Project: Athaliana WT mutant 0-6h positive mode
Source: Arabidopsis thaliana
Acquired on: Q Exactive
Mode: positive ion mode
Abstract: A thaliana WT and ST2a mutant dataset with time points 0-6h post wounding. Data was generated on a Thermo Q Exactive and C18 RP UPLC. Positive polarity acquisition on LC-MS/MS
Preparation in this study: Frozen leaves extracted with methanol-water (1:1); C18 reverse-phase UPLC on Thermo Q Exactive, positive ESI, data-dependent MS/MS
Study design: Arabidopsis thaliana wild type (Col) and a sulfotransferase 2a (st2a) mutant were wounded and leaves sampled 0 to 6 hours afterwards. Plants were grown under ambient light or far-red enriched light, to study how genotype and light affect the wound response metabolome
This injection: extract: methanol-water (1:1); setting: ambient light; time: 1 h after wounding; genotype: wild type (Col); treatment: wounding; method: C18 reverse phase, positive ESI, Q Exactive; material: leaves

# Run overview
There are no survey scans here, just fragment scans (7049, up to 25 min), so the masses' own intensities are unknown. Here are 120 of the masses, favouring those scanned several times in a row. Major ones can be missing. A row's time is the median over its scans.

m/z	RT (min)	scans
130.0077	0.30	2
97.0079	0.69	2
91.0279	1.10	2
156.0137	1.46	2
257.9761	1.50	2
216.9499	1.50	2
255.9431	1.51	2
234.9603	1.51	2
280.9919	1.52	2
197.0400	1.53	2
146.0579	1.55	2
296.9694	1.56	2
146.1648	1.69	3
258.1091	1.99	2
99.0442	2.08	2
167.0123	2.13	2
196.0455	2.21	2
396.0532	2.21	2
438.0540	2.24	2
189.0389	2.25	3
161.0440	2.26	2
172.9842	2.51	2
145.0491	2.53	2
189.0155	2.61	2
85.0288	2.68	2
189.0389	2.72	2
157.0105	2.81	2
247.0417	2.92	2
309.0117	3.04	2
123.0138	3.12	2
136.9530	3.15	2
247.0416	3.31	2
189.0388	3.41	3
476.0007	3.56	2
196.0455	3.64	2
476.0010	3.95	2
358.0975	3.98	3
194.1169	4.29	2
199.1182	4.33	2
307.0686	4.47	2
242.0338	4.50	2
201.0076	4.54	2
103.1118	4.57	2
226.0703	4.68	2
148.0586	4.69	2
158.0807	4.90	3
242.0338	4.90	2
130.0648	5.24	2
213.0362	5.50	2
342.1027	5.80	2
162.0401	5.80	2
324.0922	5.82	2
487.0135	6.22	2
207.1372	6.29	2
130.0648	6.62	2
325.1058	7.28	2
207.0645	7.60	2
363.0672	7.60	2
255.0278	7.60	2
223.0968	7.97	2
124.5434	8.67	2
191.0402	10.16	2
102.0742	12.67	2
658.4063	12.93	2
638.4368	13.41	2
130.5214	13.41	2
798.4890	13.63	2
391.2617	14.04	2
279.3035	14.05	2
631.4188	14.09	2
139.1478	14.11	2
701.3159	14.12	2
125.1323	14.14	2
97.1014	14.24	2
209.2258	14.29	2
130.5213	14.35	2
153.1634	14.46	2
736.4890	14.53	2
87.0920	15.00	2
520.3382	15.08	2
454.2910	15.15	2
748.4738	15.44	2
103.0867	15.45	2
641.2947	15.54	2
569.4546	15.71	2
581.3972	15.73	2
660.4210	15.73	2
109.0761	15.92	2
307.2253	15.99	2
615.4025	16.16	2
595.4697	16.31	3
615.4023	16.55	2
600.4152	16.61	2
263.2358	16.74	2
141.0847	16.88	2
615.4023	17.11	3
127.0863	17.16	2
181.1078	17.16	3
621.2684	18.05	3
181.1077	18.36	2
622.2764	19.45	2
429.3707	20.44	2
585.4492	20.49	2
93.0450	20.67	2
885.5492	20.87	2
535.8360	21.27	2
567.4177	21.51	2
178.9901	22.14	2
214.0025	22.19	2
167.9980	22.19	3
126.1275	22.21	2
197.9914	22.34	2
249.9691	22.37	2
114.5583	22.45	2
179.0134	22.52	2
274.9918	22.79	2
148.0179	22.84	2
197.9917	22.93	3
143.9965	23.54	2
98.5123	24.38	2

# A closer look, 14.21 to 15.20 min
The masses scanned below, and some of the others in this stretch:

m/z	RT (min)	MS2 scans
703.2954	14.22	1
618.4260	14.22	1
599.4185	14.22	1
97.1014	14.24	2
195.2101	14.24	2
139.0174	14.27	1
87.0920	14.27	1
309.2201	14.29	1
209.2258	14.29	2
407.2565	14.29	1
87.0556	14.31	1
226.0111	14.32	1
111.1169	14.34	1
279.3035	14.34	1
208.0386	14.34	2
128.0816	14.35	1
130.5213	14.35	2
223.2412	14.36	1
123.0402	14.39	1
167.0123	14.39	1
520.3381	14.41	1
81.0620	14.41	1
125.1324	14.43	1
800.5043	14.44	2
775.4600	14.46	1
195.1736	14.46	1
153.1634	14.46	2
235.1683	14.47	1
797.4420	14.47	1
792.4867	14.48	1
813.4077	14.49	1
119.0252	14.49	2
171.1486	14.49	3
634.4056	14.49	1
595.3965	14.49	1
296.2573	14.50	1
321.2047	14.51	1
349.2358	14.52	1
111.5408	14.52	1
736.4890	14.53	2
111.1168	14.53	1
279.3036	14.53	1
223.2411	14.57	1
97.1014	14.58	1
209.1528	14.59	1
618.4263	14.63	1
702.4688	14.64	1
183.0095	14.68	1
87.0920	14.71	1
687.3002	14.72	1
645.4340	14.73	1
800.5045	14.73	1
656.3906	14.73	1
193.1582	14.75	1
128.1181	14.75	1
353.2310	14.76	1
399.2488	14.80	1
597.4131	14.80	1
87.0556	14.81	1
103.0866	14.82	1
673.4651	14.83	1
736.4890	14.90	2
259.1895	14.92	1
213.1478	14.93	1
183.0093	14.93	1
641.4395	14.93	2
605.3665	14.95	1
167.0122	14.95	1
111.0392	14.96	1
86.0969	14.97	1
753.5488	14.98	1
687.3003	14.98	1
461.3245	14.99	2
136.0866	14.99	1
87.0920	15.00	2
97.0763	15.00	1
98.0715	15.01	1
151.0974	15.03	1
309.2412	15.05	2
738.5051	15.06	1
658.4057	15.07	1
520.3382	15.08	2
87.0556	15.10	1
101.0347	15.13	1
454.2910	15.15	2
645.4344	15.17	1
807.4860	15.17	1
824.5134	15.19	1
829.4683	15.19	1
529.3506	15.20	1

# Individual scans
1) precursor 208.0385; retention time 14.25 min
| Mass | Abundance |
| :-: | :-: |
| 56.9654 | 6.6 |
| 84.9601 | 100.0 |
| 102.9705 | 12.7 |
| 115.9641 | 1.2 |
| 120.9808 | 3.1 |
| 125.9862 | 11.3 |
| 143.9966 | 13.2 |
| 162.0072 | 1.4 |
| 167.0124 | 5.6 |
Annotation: Reads as inorganic or metal-containing ion. Confidence 0.80.

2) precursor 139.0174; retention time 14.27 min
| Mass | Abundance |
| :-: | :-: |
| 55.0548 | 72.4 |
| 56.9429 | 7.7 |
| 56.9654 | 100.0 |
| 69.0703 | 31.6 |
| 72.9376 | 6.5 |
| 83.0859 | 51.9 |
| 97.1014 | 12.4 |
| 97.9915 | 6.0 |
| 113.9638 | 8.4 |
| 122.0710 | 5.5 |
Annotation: Reads as calcium adduct ion (CaC4H7N2O+). This scan alone may not settle the call. Confidence 0.77.

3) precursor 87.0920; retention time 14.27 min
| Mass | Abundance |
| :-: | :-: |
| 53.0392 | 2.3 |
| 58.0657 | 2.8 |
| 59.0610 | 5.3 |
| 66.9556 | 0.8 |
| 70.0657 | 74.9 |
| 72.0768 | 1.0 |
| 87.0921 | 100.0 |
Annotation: Likely formula C4H10N2 ([M+H]+, ion C4H11N2+). Confidence 0.87.
Annotated peaks: 87.0921 C4H11N2+ precursor; 70.0657 C4H8N+; 59.0610 C2H7N2+

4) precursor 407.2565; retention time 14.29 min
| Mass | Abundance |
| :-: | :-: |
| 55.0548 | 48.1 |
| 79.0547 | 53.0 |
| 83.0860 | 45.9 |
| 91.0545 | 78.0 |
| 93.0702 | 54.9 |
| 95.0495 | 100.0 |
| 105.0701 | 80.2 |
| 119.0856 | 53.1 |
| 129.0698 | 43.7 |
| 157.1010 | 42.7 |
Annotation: Ranked ion formulas (unconfirmed): C27H35O3+ 0.86. If C27H35O3+: peaks explained: 157.1010 C12H13+, 129.0698 C10H9+, 119.0856 C9H11+, 105.0701 C8H9+, 95.0495 C6H7O+, 93.0702 C7H9+, 91.0545 C7H7+, 83.0860 C6H11+, 79.0547 C6H7+, 55.0548 C4H7+.

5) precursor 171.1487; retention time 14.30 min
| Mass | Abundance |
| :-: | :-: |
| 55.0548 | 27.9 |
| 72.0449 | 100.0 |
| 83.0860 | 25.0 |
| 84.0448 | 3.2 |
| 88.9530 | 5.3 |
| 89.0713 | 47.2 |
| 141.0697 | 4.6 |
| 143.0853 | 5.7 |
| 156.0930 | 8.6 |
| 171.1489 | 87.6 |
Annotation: Likely formula C9H18N2O ([M+H]+, ion C9H19N2O+). Confidence 0.87.
Ranked candidates for C9H18N2O [M+H]+: 3-Cyclohexyl-1,1-dimethylurea, CN(C)C(=O)NC1CCCCC1 (0.27); something else (0.73)
Annotated peaks: 171.1489 C9H19N2O+ precursor; 89.0713 C3H9N2O+; 83.0860 C6H11+; 72.0449 C3H6NO+; 55.0548 C4H7+

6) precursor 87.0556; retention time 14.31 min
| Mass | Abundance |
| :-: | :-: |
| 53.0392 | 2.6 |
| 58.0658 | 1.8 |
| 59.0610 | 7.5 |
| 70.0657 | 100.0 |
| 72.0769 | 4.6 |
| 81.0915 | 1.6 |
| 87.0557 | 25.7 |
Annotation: Fragments with one fitting formula: 59.0610 C2H7N2+.

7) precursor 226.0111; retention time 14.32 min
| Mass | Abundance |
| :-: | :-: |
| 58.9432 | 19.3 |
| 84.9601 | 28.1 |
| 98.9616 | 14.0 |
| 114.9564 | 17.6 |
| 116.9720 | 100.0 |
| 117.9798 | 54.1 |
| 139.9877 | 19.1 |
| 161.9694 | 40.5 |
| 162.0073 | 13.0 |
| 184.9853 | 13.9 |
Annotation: Reads as inorganic or metal-containing ion. Confidence 0.80.

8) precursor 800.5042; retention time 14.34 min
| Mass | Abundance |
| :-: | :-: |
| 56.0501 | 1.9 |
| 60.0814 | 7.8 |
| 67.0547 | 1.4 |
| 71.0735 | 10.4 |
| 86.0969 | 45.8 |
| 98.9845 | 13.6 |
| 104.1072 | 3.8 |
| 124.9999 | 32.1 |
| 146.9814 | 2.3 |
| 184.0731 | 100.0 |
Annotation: Ion formula C42H75NO11P+; adduct and structure open. Confidence 0.90. Likely class: Glycerophospholipids.
Annotated peaks: 184.0731 C5H15NO4P+; 124.9999 C2H6O4P+; 98.9845 H4O4P+; 86.0969 C5H12N+; 60.0814 C3H10N+

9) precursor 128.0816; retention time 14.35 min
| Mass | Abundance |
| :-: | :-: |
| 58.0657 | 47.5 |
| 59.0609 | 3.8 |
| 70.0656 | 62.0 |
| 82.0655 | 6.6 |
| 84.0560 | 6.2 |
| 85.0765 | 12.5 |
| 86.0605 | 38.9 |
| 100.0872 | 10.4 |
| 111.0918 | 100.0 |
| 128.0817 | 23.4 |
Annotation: Best ion formula, uncertain: C5H10N3O+. Confidence 0.80.
Annotated peaks: 128.0817 C5H10N3O+ precursor; 100.0872 C4H10N3+; 86.0605 C4H8NO+; 85.0765 C4H9N2+; 84.0560 C3H6N3+; 70.0656 C4H8N+; 58.0657 C3H8N+

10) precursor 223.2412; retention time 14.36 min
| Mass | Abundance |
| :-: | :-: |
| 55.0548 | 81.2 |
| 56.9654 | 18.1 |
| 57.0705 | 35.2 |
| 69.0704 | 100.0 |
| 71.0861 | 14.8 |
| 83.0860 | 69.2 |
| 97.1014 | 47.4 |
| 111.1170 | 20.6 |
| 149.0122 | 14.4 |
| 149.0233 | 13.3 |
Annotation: Ion formula C16H31+; adduct and structure open. Confidence 1.00.
Annotated peaks: 111.1170 C8H15+; 97.1014 C7H13+; 83.0860 C6H11+; 71.0861 C5H11+; 69.0704 C5H9+; 57.0705 C4H9+; 55.0548 C4H7+

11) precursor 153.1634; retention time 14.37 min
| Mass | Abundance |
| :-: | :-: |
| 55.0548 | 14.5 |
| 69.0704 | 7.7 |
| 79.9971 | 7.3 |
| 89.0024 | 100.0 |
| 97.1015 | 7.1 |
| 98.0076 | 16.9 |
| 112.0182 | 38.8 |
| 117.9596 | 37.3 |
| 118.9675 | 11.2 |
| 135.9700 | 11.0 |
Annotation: Best ion formula, uncertain: C11H21+. This spectrum alone may not be enough to confirm it. Some main peaks are unassigned, so the spectrum may be mixed.

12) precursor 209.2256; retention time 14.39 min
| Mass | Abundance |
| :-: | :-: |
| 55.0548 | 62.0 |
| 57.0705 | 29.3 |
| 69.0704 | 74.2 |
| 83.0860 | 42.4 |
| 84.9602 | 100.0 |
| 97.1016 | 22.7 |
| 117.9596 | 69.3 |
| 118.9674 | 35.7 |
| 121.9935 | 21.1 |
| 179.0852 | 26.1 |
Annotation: Ion formula C15H29+; adduct and structure open. Some main peaks are unassigned, so the spectrum may be mixed.

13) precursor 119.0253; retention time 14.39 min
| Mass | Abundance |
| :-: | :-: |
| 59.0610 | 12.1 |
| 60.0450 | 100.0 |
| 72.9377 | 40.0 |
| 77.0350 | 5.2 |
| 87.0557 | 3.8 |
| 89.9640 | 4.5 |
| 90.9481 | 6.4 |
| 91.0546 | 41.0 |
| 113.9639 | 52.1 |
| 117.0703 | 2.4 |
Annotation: Unknown.

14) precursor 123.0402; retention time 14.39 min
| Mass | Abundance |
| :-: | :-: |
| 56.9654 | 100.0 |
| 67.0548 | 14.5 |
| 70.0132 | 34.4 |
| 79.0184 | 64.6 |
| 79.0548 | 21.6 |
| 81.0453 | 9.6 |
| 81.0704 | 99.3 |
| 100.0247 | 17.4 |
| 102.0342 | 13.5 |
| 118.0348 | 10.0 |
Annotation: No annotation.

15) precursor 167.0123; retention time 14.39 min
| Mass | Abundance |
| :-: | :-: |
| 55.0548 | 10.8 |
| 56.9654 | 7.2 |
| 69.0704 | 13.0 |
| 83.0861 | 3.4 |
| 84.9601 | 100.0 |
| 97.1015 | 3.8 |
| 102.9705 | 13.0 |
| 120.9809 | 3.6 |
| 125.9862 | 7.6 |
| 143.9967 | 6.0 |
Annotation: Reads as inorganic or metal-containing ion. This scan alone may not settle the call. Confidence 0.78.

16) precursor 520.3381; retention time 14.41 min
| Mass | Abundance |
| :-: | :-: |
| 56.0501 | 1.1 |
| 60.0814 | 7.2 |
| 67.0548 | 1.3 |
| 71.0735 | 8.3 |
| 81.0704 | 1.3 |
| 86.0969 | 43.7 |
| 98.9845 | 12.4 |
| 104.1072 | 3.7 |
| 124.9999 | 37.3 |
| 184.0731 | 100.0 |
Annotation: [M+H]+ of LPC 18:2, C26H50NO7P (rule-based lipid annotation). The chain is known only by its carbons and double bonds.
Annotated peaks: 184.0731 C5H15NO4P+; 124.9999 C2H6O4P+; 98.9845 H4O4P+; 86.0969 C5H12N+; 60.0814 C3H10N+

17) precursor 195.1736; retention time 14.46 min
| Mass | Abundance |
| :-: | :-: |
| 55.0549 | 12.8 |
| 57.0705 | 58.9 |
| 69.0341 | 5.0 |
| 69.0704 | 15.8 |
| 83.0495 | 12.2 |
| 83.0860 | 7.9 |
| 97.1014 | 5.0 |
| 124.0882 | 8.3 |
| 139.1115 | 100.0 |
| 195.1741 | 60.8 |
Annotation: Likely formula C13H22O ([M+H]+, ion C13H23O+). Confidence 0.89.
Annotated peaks: 195.1741 C13H23O+ precursor; 139.1115 C9H15O+; 97.1014 C7H13+; 83.0860 C6H11+; 83.0495 C5H7O+; 69.0704 C5H9+; 69.0341 C4H5O+; 57.0705 C4H9+; 55.0549 C4H7+

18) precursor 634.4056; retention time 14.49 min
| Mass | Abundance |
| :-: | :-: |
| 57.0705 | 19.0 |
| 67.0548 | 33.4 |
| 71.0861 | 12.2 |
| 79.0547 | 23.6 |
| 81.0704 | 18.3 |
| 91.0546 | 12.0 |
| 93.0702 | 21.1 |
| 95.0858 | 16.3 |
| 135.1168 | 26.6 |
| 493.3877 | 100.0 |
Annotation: Ion formula C32H61NO9P+; adduct and structure open. Confidence 0.99. Likely class: Glycerophospholipids.
Annotated peaks: 493.3877 C30H53O5+; 135.1168 C10H15+; 95.0858 C7H11+; 93.0702 C7H9+; 91.0546 C7H7+; 81.0704 C6H9+; 79.0547 C6H7+; 71.0861 C5H11+; 67.0548 C5H7+; 57.0705 C4H9+

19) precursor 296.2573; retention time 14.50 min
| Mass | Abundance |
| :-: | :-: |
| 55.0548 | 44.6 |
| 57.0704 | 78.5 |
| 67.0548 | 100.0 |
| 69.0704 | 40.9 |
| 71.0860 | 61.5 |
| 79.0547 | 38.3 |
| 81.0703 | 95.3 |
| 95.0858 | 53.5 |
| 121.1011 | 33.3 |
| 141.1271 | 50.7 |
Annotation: Ion formula C18H34NO2+; adduct and structure open. Confidence 1.00.
Annotated peaks: 141.1271 C9H17O+; 121.1011 C9H13+; 95.0858 C7H11+; 81.0703 C6H9+; 79.0547 C6H7+; 71.0860 C5H11+; 69.0704 C5H9+; 67.0548 C5H7+; 57.0704 C4H9+; 55.0548 C4H7+

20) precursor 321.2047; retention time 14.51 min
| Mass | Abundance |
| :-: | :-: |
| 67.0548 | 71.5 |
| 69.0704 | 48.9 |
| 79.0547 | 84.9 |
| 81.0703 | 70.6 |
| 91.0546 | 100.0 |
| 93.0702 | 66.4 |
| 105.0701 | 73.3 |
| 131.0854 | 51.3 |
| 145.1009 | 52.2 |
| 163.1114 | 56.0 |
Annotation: Ion formula C19H29O4+; adduct and structure open. Confidence 1.00.
Annotated peaks: 163.1114 C11H15O+; 145.1009 C11H13+; 131.0854 C10H11+; 105.0701 C8H9+; 93.0702 C7H9+; 91.0546 C7H7+; 81.0703 C6H9+; 79.0547 C6H7+; 69.0704 C5H9+; 67.0548 C5H7+

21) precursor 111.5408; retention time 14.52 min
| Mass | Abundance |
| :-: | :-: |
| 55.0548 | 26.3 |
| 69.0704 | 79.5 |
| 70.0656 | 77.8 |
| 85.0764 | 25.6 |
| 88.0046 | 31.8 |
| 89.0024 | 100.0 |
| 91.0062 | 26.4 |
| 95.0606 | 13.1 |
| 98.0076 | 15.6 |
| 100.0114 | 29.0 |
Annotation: No confident match or formula.

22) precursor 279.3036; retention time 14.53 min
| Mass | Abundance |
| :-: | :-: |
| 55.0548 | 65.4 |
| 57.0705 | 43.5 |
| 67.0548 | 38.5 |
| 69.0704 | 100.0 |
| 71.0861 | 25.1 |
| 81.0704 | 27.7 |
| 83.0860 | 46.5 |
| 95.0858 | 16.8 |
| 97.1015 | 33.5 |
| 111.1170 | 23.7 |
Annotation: Ion formula C20H39+; adduct and structure open. Confidence 1.00.
Annotated peaks: 111.1170 C8H15+; 97.1015 C7H13+; 95.0858 C7H11+; 83.0860 C6H11+; 81.0704 C6H9+; 71.0861 C5H11+; 69.0704 C5H9+; 67.0548 C5H7+; 57.0705 C4H9+; 55.0548 C4H7+

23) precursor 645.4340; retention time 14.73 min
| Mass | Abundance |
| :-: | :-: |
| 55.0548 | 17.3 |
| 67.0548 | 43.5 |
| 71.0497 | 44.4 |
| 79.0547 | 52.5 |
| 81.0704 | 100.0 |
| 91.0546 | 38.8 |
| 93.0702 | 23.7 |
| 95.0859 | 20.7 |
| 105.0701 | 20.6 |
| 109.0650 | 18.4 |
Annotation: Ion formula C38H61O8+; adduct and structure open. Confidence 0.93.
Annotated peaks: 109.0650 C7H9O+; 105.0701 C8H9+; 95.0859 C7H11+; 93.0702 C7H9+; 91.0546 C7H7+; 81.0704 C6H9+; 79.0547 C6H7+; 71.0497 C4H7O+; 67.0548 C5H7+; 55.0548 C4H7+

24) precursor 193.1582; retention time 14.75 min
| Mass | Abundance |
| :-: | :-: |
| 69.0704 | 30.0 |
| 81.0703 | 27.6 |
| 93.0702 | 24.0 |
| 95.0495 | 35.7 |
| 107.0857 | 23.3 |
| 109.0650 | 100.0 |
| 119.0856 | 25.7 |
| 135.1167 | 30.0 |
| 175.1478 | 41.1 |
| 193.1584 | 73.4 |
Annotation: Ion formula C13H21O+; adduct and structure open. Confidence 1.00.
Ranked candidates for C13H20O [M+H]+: Ionone, CC(=O)C=CC1C(C)=CCCC1(C)C (0.39); pseudoionone, CC(=O)C=CC=C(C)CCC=C(C)C (0.10); 7-methyl-4-propan-2-yl-1,3,3a,4,5,7a-hexahydroinden-2-one, CC1=CCC(C(C)C)C2CC(=O)CC12 (0.04); something else (0.47)
Annotated peaks: 193.1584 C13H21O+ precursor; 175.1478 C13H19+; 135.1167 C10H15+; 119.0856 C9H11+; 109.0650 C7H9O+; 107.0857 C8H11+; 95.0495 C6H7O+; 93.0702 C7H9+; 81.0703 C6H9+; 69.0704 C5H9+

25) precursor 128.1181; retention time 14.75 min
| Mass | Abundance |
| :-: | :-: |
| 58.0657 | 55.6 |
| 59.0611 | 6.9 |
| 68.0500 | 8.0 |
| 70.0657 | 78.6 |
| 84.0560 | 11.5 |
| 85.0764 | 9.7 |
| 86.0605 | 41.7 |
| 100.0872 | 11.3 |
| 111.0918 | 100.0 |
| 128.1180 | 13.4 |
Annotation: Ion formula C6H14N3+; adduct and structure open. Confidence 1.00.
Ranked candidates for C6H13N3 [M+H]+: 3-(3-aminopropylamino)propanenitrile, N#CCCNCCCN (0.10); (2-methyl-1,4,5,6-tetrahydropyrimidin-6-yl)methanamine, CC1=NCCC(CN)N1 (0.06); something else (0.84)
Annotated peaks: 128.1180 C6H14N3+ precursor; 111.0918 C6H11N2+; 100.0872 C4H10N3+; 85.0764 C4H9N2+; 84.0560 C3H6N3+; 70.0657 C4H8N+; 68.0500 C4H6N+; 59.0611 C2H7N2+; 58.0657 C3H8N+

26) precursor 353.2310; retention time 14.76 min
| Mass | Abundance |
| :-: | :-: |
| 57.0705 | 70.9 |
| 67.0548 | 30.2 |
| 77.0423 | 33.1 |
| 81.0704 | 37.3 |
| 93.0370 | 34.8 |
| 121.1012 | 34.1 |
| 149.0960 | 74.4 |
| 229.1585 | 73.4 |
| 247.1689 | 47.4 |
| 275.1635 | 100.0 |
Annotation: Ion formula C20H33O5+; adduct and structure open. Confidence 1.00.
Annotated peaks: 275.1635 C17H23O3+; 247.1689 C16H23O2+; 149.0960 C10H13O+; 121.1012 C9H13+; 81.0704 C6H9+; 67.0548 C5H7+; 57.0705 C4H9+

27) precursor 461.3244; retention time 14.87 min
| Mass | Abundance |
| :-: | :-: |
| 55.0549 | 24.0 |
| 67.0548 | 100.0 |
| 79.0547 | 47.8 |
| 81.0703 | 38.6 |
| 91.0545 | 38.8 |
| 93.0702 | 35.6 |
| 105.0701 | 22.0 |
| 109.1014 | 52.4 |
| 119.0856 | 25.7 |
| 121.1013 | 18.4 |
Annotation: Ion formula C28H45O5+; adduct and structure open. Confidence 0.99.
Annotated peaks: 121.1013 C9H13+; 119.0856 C9H11+; 109.1014 C8H13+; 105.0701 C8H9+; 93.0702 C7H9+; 91.0545 C7H7+; 81.0703 C6H9+; 79.0547 C6H7+; 67.0548 C5H7+; 55.0549 C4H7+

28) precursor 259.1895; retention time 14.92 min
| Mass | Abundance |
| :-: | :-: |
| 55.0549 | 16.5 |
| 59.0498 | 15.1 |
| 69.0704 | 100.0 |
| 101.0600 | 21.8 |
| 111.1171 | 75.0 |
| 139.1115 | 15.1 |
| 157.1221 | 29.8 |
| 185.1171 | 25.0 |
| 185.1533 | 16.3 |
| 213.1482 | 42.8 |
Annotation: Likely formula C14H26O4 ([M+H]+, ion C14H27O4+). Confidence 0.99. Likely class: Fatty Acyls.
Annotated peaks: 213.1482 C12H21O3+; 185.1533 C11H21O2+; 185.1171 C10H17O3+; 157.1221 C9H17O2+; 139.1115 C9H15O+; 111.1171 C8H15+; 101.0600 C5H9O2+; 69.0704 C5H9+; 59.0498 C3H7O+; 55.0549 C4H7+

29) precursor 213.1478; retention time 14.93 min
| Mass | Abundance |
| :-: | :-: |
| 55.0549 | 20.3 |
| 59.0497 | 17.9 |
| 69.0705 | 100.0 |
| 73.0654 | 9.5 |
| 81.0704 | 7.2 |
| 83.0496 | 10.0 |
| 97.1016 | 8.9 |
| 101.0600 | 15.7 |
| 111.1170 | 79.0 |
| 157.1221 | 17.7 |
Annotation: Ion formula C12H21O3+; adduct and structure open. Confidence 1.00.
Annotated peaks: 157.1221 C9H17O2+; 111.1170 C8H15+; 101.0600 C5H9O2+; 97.1016 C7H13+; 83.0496 C5H7O+; 81.0704 C6H9+; 73.0654 C4H9O+; 69.0705 C5H9+; 59.0497 C3H7O+; 55.0549 C4H7+

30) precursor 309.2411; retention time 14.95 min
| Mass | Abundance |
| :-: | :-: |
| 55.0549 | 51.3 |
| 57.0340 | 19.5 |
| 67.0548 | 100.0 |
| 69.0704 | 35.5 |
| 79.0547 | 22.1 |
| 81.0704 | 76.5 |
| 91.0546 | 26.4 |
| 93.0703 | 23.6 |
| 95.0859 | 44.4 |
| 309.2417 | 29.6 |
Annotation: Ion formula C19H33O3+; adduct and structure open. Confidence 1.00.
Annotated peaks: 309.2417 C19H33O3+ precursor; 95.0859 C7H11+; 93.0703 C7H9+; 91.0546 C7H7+; 81.0704 C6H9+; 79.0547 C6H7+; 69.0704 C5H9+; 67.0548 C5H7+; 57.0340 C3H5O+; 55.0549 C4H7+

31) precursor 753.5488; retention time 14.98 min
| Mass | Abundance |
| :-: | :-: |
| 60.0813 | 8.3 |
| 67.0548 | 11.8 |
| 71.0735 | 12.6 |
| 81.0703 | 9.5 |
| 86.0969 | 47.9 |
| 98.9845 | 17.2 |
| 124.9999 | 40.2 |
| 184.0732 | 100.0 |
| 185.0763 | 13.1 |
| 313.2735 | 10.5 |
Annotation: Fragments with one fitting formula: 86.0969 C5H12N+, 81.0703 C6H9+, 67.0548 C5H7+, 60.0813 C3H10N+.

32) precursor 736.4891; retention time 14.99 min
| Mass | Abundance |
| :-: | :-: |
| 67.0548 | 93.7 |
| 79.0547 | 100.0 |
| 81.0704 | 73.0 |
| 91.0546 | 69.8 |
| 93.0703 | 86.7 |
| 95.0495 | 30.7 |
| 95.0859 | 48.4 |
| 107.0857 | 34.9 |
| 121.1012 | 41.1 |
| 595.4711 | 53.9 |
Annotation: Lipid: PE 36:6 (C41H70NO8P, [M+H]+).
Annotated peaks: 121.1012 C9H13+; 107.0857 C8H11+; 95.0859 C7H11+; 95.0495 C6H7O+; 93.0703 C7H9+; 91.0546 C7H7+; 81.0704 C6H9+; 79.0547 C6H7+; 67.0548 C5H7+

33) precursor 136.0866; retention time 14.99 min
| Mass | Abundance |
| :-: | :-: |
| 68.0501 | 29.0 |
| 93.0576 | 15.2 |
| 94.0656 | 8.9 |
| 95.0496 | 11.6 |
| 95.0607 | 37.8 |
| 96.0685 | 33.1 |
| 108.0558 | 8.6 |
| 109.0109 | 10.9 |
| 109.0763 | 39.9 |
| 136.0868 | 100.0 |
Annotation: Ion formula C7H10N3+; adduct and structure open. Confidence 1.00.
Annotated peaks: 136.0868 C7H10N3+ precursor; 109.0763 C6H9N2+; 108.0558 C5H6N3+; 95.0607 C5H7N2+; 94.0656 C6H8N+; 93.0576 C6H7N+•; 68.0501 C4H6N+

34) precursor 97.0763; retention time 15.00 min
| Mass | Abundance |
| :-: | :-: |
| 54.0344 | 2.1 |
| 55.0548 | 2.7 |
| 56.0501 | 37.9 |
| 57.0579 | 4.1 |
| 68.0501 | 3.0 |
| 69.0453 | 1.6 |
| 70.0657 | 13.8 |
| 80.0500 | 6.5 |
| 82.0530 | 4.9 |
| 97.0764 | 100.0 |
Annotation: Ion formula C5H9N2+; adduct and structure open. Confidence 1.00.
Annotated peaks: 97.0764 C5H9N2+ precursor; 80.0500 C5H6N+; 70.0657 C4H8N+; 69.0453 C3H5N2+; 68.0501 C4H6N+; 56.0501 C3H6N+; 55.0548 C4H7+; 54.0344 C3H4N+

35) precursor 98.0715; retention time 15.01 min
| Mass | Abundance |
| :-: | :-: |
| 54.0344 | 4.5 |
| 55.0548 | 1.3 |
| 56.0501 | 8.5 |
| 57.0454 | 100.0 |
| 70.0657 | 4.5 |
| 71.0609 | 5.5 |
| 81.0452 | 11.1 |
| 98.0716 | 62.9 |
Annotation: Ion formula C4H8N3+; adduct and structure open. Confidence 0.99.
Annotated peaks: 98.0716 C4H8N3+ precursor; 81.0452 C4H5N2+; 71.0609 C3H7N2+; 57.0454 C2H5N2+; 56.0501 C3H6N+; 54.0344 C3H4N+

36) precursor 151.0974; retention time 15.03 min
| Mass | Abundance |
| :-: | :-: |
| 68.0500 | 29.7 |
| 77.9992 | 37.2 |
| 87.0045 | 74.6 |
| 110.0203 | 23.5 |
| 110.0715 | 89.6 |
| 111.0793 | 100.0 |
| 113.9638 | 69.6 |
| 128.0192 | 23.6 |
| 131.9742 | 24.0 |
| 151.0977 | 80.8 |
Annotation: Ion formula C7H11N4+; adduct and structure open. Confidence 0.94.
Annotated peaks: 151.0977 C7H11N4+ precursor; 110.0715 C5H8N3+; 68.0500 C4H6N+

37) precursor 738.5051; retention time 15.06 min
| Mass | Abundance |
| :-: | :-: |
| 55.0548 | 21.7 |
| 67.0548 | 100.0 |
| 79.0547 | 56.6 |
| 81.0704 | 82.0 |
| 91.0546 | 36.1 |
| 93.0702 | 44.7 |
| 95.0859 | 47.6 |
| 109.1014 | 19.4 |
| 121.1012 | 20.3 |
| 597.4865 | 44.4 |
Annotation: phosphatidylethanolamine; PE 36:5; C41H72NO8P; [M+H]+. Sum composition; the individual chains are not resolved.
Annotated peaks: 121.1012 C9H13+; 109.1014 C8H13+; 95.0859 C7H11+; 93.0702 C7H9+; 91.0546 C7H7+; 81.0704 C6H9+; 79.0547 C6H7+; 67.0548 C5H7+; 55.0548 C4H7+

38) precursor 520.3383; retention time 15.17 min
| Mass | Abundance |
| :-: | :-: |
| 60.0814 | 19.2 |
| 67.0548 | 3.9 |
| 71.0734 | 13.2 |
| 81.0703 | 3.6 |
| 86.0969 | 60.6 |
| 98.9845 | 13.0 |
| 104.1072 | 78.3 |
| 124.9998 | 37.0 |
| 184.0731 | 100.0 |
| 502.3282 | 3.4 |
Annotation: LPC 18:2, C26H50NO7P, [M+H]+; lysophosphatidylcholine by its class-specific fragments. Double-bond position and branching are not determined.
Annotated peaks: 184.0731 C5H15NO4P+; 124.9998 C2H6O4P+; 104.1072 C5H14NO+; 98.9845 H4O4P+; 86.0969 C5H12N+; 60.0814 C3H10N+

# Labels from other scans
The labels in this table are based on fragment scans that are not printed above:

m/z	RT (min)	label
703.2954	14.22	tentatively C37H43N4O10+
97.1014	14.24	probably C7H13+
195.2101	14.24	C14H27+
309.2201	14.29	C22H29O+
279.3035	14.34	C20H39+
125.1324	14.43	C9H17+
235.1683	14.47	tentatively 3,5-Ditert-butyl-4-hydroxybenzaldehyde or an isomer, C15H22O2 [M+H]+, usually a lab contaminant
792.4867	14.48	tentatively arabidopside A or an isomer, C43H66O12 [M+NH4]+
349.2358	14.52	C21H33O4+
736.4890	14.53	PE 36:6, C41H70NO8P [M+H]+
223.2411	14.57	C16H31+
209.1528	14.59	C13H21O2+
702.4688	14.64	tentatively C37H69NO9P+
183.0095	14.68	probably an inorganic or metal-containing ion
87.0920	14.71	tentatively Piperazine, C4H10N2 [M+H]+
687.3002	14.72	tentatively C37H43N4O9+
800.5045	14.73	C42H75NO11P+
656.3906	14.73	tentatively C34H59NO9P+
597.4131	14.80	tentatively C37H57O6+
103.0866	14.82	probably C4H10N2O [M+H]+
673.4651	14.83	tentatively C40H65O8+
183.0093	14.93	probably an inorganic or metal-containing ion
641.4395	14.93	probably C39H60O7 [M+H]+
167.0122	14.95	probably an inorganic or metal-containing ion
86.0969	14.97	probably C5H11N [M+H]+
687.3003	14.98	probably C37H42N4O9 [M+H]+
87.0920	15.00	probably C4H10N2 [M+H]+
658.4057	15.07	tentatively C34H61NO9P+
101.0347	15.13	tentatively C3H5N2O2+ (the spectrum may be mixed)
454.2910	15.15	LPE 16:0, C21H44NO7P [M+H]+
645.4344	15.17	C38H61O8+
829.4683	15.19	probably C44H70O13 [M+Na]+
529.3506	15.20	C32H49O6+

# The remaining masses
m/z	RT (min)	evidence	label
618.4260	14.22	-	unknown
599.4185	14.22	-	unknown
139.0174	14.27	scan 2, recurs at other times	probably a calcium adduct ion (perhaps background, or a peak's tail)
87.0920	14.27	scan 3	probably C4H10N2 [M+H]+
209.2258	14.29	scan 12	probably C15H29+ (the spectrum may be mixed)
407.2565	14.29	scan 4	unknown
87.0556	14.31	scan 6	unknown
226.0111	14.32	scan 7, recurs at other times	probably an inorganic or metal-containing ion (perhaps background, or a peak's tail)
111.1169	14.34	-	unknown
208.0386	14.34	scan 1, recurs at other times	probably an inorganic or metal-containing ion (perhaps background, or a peak's tail)
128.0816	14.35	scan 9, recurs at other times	tentatively C5H10N3O+ (perhaps background, or a peak's tail)
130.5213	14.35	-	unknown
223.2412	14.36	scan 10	C16H31+
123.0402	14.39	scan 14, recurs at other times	unknown (perhaps background, or a peak's tail)
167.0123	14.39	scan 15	probably an inorganic or metal-containing ion
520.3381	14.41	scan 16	LPC 18:2, C26H50NO7P [M+H]+
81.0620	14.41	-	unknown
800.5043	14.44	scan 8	C42H75NO11P+
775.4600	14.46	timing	probably [M+H]+ of the molecule that gives 792.4867 (tentatively arabidopside A or an isomer)
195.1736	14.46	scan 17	probably C13H22O [M+H]+
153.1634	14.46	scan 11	tentatively C11H21+ (the spectrum may be mixed)
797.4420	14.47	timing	probably [M+Na]+ of the molecule that gives 792.4867 (tentatively arabidopside A or an isomer)
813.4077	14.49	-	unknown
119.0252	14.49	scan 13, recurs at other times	unknown (perhaps background, or a peak's tail)
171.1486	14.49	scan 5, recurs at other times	probably C9H18N2O [M+H]+ (perhaps background, or a peak's tail)
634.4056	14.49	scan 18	C32H61NO9P+
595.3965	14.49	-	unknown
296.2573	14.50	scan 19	C18H34NO2+
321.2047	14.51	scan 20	C19H29O4+
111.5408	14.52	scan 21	unknown
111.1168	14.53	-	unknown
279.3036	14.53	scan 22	C20H39+
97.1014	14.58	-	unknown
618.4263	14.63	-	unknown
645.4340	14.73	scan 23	C38H61O8+
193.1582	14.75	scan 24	C13H21O+
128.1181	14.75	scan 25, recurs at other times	C6H14N3+ (perhaps background, or a peak's tail)
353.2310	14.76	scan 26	C20H33O5+
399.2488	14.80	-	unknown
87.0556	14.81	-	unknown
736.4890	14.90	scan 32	PE 36:6, C41H70NO8P [M+H]+
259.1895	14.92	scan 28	probably C14H26O4 [M+H]+
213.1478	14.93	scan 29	C12H21O3+
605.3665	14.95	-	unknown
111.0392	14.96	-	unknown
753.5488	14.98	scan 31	unknown
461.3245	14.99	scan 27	C28H45O5+
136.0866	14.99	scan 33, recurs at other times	C7H10N3+ (perhaps background, or a peak's tail)
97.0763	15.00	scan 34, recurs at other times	C5H9N2+ (perhaps background, or a peak's tail)
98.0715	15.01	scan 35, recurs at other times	C4H8N3+ (perhaps background, or a peak's tail)
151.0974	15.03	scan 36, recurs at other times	C7H11N4+ (perhaps background, or a peak's tail)
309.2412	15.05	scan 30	C19H33O3+
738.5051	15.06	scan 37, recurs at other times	PE 36:5, C41H72NO8P [M+H]+ (perhaps background, or a peak's tail)
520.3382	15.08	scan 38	LPC 18:2, C26H50NO7P [M+H]+
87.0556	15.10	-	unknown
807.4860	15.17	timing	probably [M+H]+ of the molecule that gives 829.4683 (C44H70O13)
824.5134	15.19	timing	probably [M+NH4]+ of the molecule that gives 829.4683 (C44H70O13)

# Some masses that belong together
- At 14.48 min, 3 masses probably come from one molecule, tentatively arabidopside A or an isomer (C43H66O12): 792.4867 [M+NH4]+, 775.4600 [M+H]+ and 797.4420 [M+Na]+.
- At 15.19 min, 3 masses probably come from one molecule, C44H70O13: 829.4683 [M+Na]+, 807.4860 [M+H]+ and 824.5134 [M+NH4]+.